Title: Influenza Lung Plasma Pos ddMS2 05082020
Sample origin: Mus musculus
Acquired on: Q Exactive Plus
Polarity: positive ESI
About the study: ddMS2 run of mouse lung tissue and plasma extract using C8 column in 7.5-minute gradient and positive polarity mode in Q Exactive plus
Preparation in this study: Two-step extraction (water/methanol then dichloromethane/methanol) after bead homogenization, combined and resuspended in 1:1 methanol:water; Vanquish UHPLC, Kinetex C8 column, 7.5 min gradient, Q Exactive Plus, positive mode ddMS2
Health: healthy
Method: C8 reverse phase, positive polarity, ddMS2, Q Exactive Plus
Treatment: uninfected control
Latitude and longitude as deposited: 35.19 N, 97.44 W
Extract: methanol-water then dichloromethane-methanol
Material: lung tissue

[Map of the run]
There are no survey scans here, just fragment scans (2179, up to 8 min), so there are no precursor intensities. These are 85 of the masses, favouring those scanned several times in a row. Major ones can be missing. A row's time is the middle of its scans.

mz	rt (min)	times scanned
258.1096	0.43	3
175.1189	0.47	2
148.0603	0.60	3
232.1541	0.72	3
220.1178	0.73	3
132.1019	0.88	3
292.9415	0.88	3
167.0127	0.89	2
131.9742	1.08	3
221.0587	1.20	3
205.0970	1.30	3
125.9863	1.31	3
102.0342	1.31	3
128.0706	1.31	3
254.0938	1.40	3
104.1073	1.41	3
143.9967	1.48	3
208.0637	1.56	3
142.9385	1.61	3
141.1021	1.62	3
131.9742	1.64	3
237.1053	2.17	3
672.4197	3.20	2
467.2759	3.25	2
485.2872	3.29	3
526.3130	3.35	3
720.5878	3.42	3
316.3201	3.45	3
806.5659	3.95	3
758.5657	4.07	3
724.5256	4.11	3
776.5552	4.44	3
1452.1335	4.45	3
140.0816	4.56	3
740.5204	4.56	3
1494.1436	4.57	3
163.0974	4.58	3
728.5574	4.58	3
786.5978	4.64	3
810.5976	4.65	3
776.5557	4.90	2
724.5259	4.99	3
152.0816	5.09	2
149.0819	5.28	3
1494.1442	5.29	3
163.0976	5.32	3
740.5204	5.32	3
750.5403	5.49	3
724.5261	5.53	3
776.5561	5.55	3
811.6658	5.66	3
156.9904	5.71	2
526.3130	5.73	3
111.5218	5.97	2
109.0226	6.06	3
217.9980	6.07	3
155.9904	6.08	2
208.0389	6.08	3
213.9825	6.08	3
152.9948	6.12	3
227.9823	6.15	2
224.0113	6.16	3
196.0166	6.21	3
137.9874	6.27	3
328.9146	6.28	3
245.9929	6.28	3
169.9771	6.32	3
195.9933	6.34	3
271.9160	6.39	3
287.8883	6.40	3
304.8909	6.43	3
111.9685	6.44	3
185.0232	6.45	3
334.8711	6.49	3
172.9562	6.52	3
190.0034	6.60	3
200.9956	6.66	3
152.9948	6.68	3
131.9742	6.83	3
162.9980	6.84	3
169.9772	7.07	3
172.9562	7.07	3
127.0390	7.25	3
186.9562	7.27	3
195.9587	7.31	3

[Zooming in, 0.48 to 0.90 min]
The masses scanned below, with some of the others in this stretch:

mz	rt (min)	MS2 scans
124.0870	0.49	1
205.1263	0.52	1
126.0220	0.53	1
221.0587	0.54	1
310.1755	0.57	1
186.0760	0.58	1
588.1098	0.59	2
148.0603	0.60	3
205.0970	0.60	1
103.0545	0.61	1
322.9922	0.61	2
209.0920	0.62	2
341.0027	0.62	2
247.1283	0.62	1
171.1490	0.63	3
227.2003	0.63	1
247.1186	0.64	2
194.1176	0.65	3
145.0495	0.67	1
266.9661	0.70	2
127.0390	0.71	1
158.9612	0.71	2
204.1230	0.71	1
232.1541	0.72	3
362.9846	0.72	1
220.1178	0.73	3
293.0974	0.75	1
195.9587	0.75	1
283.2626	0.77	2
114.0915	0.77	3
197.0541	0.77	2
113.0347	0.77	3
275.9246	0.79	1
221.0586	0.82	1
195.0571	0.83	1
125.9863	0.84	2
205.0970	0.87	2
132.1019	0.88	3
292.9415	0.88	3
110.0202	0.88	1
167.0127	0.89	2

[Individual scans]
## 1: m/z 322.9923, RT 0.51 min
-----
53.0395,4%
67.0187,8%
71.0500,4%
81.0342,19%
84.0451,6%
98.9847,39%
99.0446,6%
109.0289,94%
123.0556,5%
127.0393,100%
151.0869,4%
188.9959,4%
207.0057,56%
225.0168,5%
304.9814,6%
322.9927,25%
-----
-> The ion is C6H13O11P2+. (p = 1.00).
Fragment ions:
- m/z 322.9927 precursor
- m/z 225.0168 C6H10O7P+ (loss of H3PO4)
- m/z 127.0393 C6H7O3+
- m/z 109.0289 C6H5O2+
- m/z 99.0446 C5H7O2+
- m/z 98.9847 H4O4P+
- m/z 81.0342 C5H5O+
- m/z 67.0187 C4H3O+
- m/z 53.0395 C4H5+

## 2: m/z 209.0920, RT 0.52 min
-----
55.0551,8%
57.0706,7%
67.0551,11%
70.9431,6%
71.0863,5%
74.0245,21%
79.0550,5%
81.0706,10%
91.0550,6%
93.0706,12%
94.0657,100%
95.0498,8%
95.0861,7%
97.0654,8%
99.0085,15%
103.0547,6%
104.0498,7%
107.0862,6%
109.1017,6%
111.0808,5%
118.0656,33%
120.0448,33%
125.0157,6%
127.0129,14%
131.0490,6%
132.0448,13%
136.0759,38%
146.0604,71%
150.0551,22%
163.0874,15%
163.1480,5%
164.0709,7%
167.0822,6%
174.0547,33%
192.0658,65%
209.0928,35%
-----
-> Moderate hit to Kynurenine, Nc1ccccc1C(=O)CC(N)C(=O)O; C10H12N2O3 as [M+H]+. The formula is firmer than the structure.
Fragment ions:
- m/z 209.0928 precursor
- m/z 192.0658 C10H10NO3+ (loss of NH3)
- m/z 174.0547 C10H8NO2+ (loss of H2O + NH3)
- m/z 164.0709 C9H10NO2+ (loss of CH3NO)
- m/z 163.0874 C9H11N2O+ (loss of CH2O2)
- m/z 150.0551 C8H8NO2+ (loss of C2H5NO)
- m/z 146.0604 C9H8NO+ (loss of CH5NO2)
- m/z 136.0759 C8H10NO+ (loss of C2H3NO2)
- m/z 132.0448 C8H6NO+ (loss of C2H7NO2)
- m/z 120.0448 C7H6NO+ (loss of C3H7NO2)
- m/z 118.0656 C8H8N+ (loss of C2H5NO3)
- m/z 104.0498 C7H6N+ (loss of C3H7NO3)
- m/z 99.0085 C4H3O3+ (loss of C6H10N2)
- m/z 94.0657 C6H8N+ (loss of C4H5NO3)
- m/z 91.0550 C7H7+ (loss of C3H6N2O3)
- m/z 74.0245 C2H4NO2+ (loss of C8H9NO)

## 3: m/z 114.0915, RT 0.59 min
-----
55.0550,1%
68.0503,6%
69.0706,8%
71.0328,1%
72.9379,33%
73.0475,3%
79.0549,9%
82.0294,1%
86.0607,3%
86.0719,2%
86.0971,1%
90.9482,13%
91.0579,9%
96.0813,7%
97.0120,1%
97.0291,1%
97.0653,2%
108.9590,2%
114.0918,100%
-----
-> Ion C6H12NO+, likely [M+H]+ of C6H11NO; structure open.

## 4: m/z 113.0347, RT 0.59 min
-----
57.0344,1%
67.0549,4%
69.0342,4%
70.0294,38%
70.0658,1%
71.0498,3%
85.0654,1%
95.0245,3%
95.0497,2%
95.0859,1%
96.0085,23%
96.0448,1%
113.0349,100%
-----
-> [M+H]+ of C4H4N2O2, probably Uracil, O=c1cc[nH]c(=O)[nH]1. (p = 0.78).
Fragment ions:
- m/z 113.0349 precursor
- m/z 96.0085 C4H2NO2+ (loss of NH3)
- m/z 95.0245 C4H3N2O+ (loss of H2O)
- m/z 70.0294 C3H4NO+ (loss of HNCO)
Candidates for C4H4N2O2 [M+H]+, with the chance of each:
- Uracil, O=c1cc[nH]c(=O)[nH]1 78%
- not listed 22%

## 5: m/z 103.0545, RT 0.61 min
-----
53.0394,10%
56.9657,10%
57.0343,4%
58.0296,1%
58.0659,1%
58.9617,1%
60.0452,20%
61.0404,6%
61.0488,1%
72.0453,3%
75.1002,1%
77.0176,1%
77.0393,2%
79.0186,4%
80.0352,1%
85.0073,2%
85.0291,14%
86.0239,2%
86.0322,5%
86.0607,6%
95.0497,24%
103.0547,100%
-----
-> The ion is C8H7+. This scan alone may not settle the call.

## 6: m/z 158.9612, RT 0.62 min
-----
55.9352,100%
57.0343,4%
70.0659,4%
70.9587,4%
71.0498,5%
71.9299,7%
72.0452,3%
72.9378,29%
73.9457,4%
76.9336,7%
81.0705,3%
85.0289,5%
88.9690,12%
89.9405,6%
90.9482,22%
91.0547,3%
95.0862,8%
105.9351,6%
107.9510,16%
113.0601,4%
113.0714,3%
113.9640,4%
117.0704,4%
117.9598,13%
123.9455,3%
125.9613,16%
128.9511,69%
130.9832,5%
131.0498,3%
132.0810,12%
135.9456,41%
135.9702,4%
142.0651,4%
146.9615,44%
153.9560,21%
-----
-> Likely inorganic or metal-containing ion. (p = 0.80)

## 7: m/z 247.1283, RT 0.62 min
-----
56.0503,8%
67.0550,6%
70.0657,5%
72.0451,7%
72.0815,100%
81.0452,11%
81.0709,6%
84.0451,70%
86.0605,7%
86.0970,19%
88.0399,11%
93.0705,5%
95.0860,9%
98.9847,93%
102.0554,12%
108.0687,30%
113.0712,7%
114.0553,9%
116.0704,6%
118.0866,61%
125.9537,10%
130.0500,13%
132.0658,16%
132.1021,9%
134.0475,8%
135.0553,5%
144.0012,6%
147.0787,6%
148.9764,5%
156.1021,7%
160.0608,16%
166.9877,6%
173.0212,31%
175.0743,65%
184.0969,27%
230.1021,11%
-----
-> Mass differences fit NH3 to 230.1021, C5H7NO3 to 118.0866. Low-mass fragments fit 132.0658 C5H10NO3+, 130.0500 C5H8NO3+, 118.0866 C5H12NO2+, 116.0704 C5H10NO2+, 114.0553 C5H8NO2+, 113.0712 C5H9N2O+, 102.0554 C4H8NO2+, 95.0860 C7H11+, 93.0705 C7H9+, 88.0399 C3H6NO2+, 86.0970 C5H12N+, 86.0605 C4H8NO+, 84.0451 C4H6NO+, 81.0709 C6H9+, 81.0452 C4H5N2+, 72.0815 C4H10N+, 72.0451 C3H6NO+, 70.0657 C4H8N+, 67.0550 C5H7+, 56.0503 C3H6N+. Often a marker: 86.0970 (leucine or isoleucine immonium), 84.0451 (glutamate or glutamine fragment); isomers are possible. Formula: undetermined. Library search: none.

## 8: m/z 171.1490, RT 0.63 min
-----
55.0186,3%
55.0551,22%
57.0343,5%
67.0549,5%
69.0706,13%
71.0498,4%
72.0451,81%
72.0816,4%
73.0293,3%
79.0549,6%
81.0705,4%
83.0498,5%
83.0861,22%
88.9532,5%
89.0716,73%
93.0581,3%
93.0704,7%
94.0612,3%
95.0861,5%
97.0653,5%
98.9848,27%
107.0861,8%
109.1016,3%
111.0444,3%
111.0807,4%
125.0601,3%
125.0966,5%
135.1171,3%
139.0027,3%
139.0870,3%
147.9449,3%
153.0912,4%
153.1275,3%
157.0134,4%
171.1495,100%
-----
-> Ion C9H19N2O+, likely [M+H]+ of C9H18N2O; structure open. This scan alone may not settle the call. (p = 0.85).
Fragment ions:
- m/z 171.1495 precursor
- m/z 125.0966 C8H13O+ (loss of CH6N2)
- m/z 111.0807 C7H11O+ (loss of C2H8N2)
- m/z 107.0861 C8H11+
- m/z 97.0653 C6H9O+ (loss of C3H10N2)
- m/z 95.0861 C7H11+ (loss of C2H8N2O)
- m/z 93.0704 C7H9+
- m/z 89.0716 C3H9N2O+ (loss of C6H10)
- m/z 83.0861 C6H11+ (loss of C3H8N2O)
- m/z 83.0498 C5H7O+ (loss of C4H12N2)
- m/z 81.0705 C6H9+ (loss of C3H10N2O)
- m/z 79.0549 C6H7+
- m/z 72.0816 C4H10N+ (loss of C5H9NO)
- m/z 72.0451 C3H6NO+ (loss of C6H13N)
- m/z 71.0498 C4H7O+ (loss of C5H12N2)
- m/z 69.0706 C5H9+ (loss of C4H10N2O)
- m/z 67.0549 C5H7+ (loss of C4H12N2O)
- m/z 57.0343 C3H5O+ (loss of C6H14N2)
- m/z 55.0551 C4H7+ (loss of C5H12N2O)

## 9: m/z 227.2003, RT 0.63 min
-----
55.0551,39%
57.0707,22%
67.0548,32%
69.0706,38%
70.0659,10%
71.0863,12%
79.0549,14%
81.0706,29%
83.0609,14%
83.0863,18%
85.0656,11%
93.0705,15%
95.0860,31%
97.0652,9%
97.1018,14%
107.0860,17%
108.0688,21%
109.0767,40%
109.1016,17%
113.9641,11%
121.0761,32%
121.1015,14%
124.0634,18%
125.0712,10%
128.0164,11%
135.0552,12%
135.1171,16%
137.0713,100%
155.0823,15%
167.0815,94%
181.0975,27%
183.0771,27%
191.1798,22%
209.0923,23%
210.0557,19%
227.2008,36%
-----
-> The ion is C14H27O2+.

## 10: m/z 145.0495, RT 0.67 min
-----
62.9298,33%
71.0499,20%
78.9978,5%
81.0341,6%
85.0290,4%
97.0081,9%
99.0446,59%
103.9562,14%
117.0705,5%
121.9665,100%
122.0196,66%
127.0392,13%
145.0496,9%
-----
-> The ion is C6H9O4+. Much of the strong signal is not assigned to this ion.

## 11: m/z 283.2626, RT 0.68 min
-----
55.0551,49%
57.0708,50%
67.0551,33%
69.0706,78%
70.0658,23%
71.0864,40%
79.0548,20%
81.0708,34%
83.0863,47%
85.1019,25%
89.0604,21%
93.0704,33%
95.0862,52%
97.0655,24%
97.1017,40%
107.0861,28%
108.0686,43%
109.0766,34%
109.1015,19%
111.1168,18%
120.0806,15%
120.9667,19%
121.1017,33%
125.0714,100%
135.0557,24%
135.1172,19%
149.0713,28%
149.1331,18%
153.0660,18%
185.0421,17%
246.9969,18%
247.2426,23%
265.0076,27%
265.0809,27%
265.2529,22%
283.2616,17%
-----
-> Mass differences fit H2O to 265.2529, 2 H2O to 247.2426. Low-mass fragments fit 111.1168 C8H15+, 109.1015 C8H13+, 97.1017 C7H13+, 97.0655 C6H9O+, 95.0862 C7H11+, 89.0604 C4H9O2+, 85.1019 C6H13+, 83.0863 C6H11+, 81.0708 C6H9+, 79.0548 C6H7+, 71.0864 C5H11+, 70.0658 C4H8N+, 69.0706 C5H9+, 67.0551 C5H7+, 57.0708 C4H9+, 55.0551 C4H7+. Often a marker: 89.0604 (polyethylene glycol unit), 70.0658 (proline immonium); isomers are possible. Formula: undetermined. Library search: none.

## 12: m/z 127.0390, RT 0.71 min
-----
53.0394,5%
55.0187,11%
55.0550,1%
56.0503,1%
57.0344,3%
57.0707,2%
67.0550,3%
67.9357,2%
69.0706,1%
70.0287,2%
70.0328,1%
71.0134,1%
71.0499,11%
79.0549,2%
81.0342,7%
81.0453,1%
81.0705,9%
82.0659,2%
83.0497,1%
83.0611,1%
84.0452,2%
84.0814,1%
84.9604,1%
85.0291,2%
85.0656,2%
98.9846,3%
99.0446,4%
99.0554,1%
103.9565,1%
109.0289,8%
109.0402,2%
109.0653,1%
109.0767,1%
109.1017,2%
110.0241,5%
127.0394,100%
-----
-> Mass differences fit H2O to 109.0289, CO to 99.0446, CH2O2 to 81.0342, C2H2O3 to 53.0394. Low-mass fragments fit 109.0289 C6H5O2+, 99.0446 C5H7O2+, 85.0291 C4H5O2+, 83.0497 C5H7O+, 81.0453 C4H5N2+, 81.0342 C5H5O+, 79.0549 C6H7+, 71.0499 C4H7O+, 71.0134 C3H3O2+, 70.0287 C3H4NO+, 67.0550 C5H7+, 57.0344 C3H5O+, 55.0550 C4H7+, 55.0187 C3H3O+, 53.0394 C4H5+. Formula: undetermined. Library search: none.

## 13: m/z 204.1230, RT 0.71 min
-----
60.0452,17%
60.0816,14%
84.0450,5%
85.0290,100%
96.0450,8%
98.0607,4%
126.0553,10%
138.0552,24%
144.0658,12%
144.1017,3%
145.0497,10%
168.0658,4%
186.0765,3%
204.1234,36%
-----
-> Tentatively Acetylcarnitine, CC(=O)OC(CC(=O)O)C[N+](C)(C)C or a related isomer (C9H18NO4, [M]+). (p = 0.58).
Fragment ions:
- m/z 204.1234 precursor
- m/z 145.0497 C6H9O4+ (loss of C3H9N)
- m/z 144.0658 C6H10NO3+ (loss of C3H8O)
- m/z 138.0552 C7H8NO2+
- m/z 126.0553 C6H8NO2+
- m/z 98.0607 C5H8NO+ (loss of C4H10O3)
- m/z 96.0450 C5H6NO+
- m/z 85.0290 C4H5O2+ (loss of C5H13NO2)
- m/z 84.0450 C4H6NO+ (loss of C5H12O3)
- m/z 60.0816 C3H10N+ (loss of C6H8O4)
- m/z 60.0452 C2H6NO+ (loss of C7H12O3)

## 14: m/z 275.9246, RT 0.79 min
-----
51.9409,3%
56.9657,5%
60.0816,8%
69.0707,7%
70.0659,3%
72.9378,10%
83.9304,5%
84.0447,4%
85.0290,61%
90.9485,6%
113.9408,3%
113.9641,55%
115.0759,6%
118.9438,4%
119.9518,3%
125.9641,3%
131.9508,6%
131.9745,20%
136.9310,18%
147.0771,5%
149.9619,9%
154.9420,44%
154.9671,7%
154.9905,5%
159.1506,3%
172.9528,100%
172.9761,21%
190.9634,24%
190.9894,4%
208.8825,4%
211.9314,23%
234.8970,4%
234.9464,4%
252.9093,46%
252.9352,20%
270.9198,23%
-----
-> Likely inorganic or metal-containing ion. (p = 0.80)

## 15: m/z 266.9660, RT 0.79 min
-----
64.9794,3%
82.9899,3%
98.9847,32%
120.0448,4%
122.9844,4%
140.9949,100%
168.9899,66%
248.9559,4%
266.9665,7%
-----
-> [M+H]+ of C3H8O10P2; best candidate, uncertain: 2,3-Bisphosphoglyceric acid, O=C(O)C(COP(=O)(O)O)OP(=O)(O)O. (p = 0.66). Class: Organic phosphonic acids and derivatives.
Fragment ions:
- m/z 266.9665 precursor
- m/z 248.9559 C3H7O9P2+ (loss of H2O)
- m/z 168.9899 C3H6O6P+ (loss of H3PO4)
- m/z 140.9949 C2H6O5P+ (loss of CH3O5P)
- m/z 122.9844 C2H4O4P+ (loss of CH5O6P)
- m/z 98.9847 H4O4P+ (loss of C3H5O6P)
Candidates for C3H8O10P2 [M+H]+, with the chance of each:
- 2,3-Bisphosphoglyceric acid, O=C(O)C(COP(=O)(O)O)OP(=O)(O)O 66%
- 1,3-Bisphosphoglyceric acid, O=C(OP(=O)(O)O)C(O)COP(=O)(O)O 9%
- (1,2-dihydroxy-3-oxo-3-phosphonooxypropyl)phosphonic acid, O=C(OP(=O)(O)O)C(O)C(O)P(=O)(O)O 3%
- not listed 22%

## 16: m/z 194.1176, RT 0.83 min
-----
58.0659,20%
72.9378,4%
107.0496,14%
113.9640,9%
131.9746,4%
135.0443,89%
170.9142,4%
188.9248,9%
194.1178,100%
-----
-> Ion C11H16NO2+, likely [M]+ of C11H16NO2; structure open. (p = 0.86).
Fragment ions:
- m/z 194.1178 precursor
- m/z 135.0443 C8H7O2+ (loss of C3H9N)
- m/z 107.0496 C7H7O+ (loss of C4H9NO)
- m/z 58.0659 C3H8N+ (loss of C8H8O2)
Candidates for C11H16NO2 [M]+, with the chance of each:
- (4-carboxyphenyl)methyl-trimethylazanium, C[N+](C)(C)Cc1ccc(C(=O)O)cc1 57%
- (3-carboxyphenyl)methyl-trimethylazanium, C[N+](C)(C)Cc1cccc(C(=O)O)c1 6%
- not listed 37%

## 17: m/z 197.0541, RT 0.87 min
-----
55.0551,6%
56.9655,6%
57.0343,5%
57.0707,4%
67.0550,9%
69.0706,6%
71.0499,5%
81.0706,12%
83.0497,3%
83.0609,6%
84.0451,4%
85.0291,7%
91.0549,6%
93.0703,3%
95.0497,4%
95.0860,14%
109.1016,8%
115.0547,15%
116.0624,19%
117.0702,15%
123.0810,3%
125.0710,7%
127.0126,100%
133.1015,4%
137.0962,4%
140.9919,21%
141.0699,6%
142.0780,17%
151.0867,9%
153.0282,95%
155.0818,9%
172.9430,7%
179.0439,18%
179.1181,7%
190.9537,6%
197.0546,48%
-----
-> Mass differences fit H2O to 179.0439, C4H8 to 140.9919. Low-mass fragments fit 85.0291 C4H5O2+, 83.0609 C4H7N2+. Formula: undetermined. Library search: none.

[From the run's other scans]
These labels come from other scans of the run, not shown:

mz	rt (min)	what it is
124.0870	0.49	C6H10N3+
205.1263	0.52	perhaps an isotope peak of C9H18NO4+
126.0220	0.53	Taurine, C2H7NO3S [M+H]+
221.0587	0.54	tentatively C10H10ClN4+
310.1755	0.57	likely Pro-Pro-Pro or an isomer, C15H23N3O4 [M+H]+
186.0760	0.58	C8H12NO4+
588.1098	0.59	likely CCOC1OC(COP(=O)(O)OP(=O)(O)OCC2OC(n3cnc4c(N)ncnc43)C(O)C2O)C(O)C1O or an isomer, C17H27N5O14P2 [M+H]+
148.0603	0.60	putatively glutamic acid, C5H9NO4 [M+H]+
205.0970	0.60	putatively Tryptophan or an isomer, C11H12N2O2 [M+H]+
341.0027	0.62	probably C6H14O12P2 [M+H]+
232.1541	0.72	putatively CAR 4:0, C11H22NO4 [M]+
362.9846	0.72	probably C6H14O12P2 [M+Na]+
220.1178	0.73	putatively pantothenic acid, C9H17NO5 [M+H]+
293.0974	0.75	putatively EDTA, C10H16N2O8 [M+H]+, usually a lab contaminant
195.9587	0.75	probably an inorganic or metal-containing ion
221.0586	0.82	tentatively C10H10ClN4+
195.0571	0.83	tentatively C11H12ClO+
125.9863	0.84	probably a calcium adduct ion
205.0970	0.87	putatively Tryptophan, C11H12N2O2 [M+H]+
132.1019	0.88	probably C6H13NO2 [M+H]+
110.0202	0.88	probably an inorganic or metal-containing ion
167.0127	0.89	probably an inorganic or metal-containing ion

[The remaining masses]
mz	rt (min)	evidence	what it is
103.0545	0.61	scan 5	probably C8H7+
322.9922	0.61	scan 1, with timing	probably [M+H-H2O]+ of the molecule that gives 341.0027 (C6H14O12P2)
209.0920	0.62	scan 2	tentatively Kynurenine or an isomer, C10H12N2O3 [M+H]+
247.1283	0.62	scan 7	unlabelled
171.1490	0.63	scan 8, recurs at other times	probably C9H18N2O [M+H]+ (perhaps background, or a peak's tail)
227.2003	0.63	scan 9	probably C14H27O2+
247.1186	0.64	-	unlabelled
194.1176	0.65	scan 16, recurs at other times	probably C11H16NO2 [M]+ (perhaps background, or a peak's tail)
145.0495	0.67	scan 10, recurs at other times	probably C6H9O4+ (the spectrum may be mixed) (perhaps background, or a peak's tail)
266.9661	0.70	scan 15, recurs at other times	tentatively 2,3-Bisphosphoglyceric acid, C3H8O10P2 [M+H]+ (perhaps background, or a peak's tail)
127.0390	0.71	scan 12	unlabelled
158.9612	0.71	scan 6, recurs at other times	probably an inorganic or metal-containing ion (perhaps background, or a peak's tail)
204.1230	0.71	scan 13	tentatively Acetylcarnitine or an isomer, C9H18NO4 [M]+
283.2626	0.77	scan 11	unlabelled
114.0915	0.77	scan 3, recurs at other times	probably C6H11NO [M+H]+ (perhaps background, or a peak's tail)
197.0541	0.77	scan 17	unlabelled
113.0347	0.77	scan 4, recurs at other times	likely Uracil, C4H4N2O2 [M+H]+ (perhaps background, or a peak's tail)
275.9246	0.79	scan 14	probably an inorganic or metal-containing ion
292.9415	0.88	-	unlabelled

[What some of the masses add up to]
- At 0.62 min, 2 masses probably come from one molecule, C6H14O12P2: 341.0027 [M+H]+ and 322.9922 [M+H-H2O]+.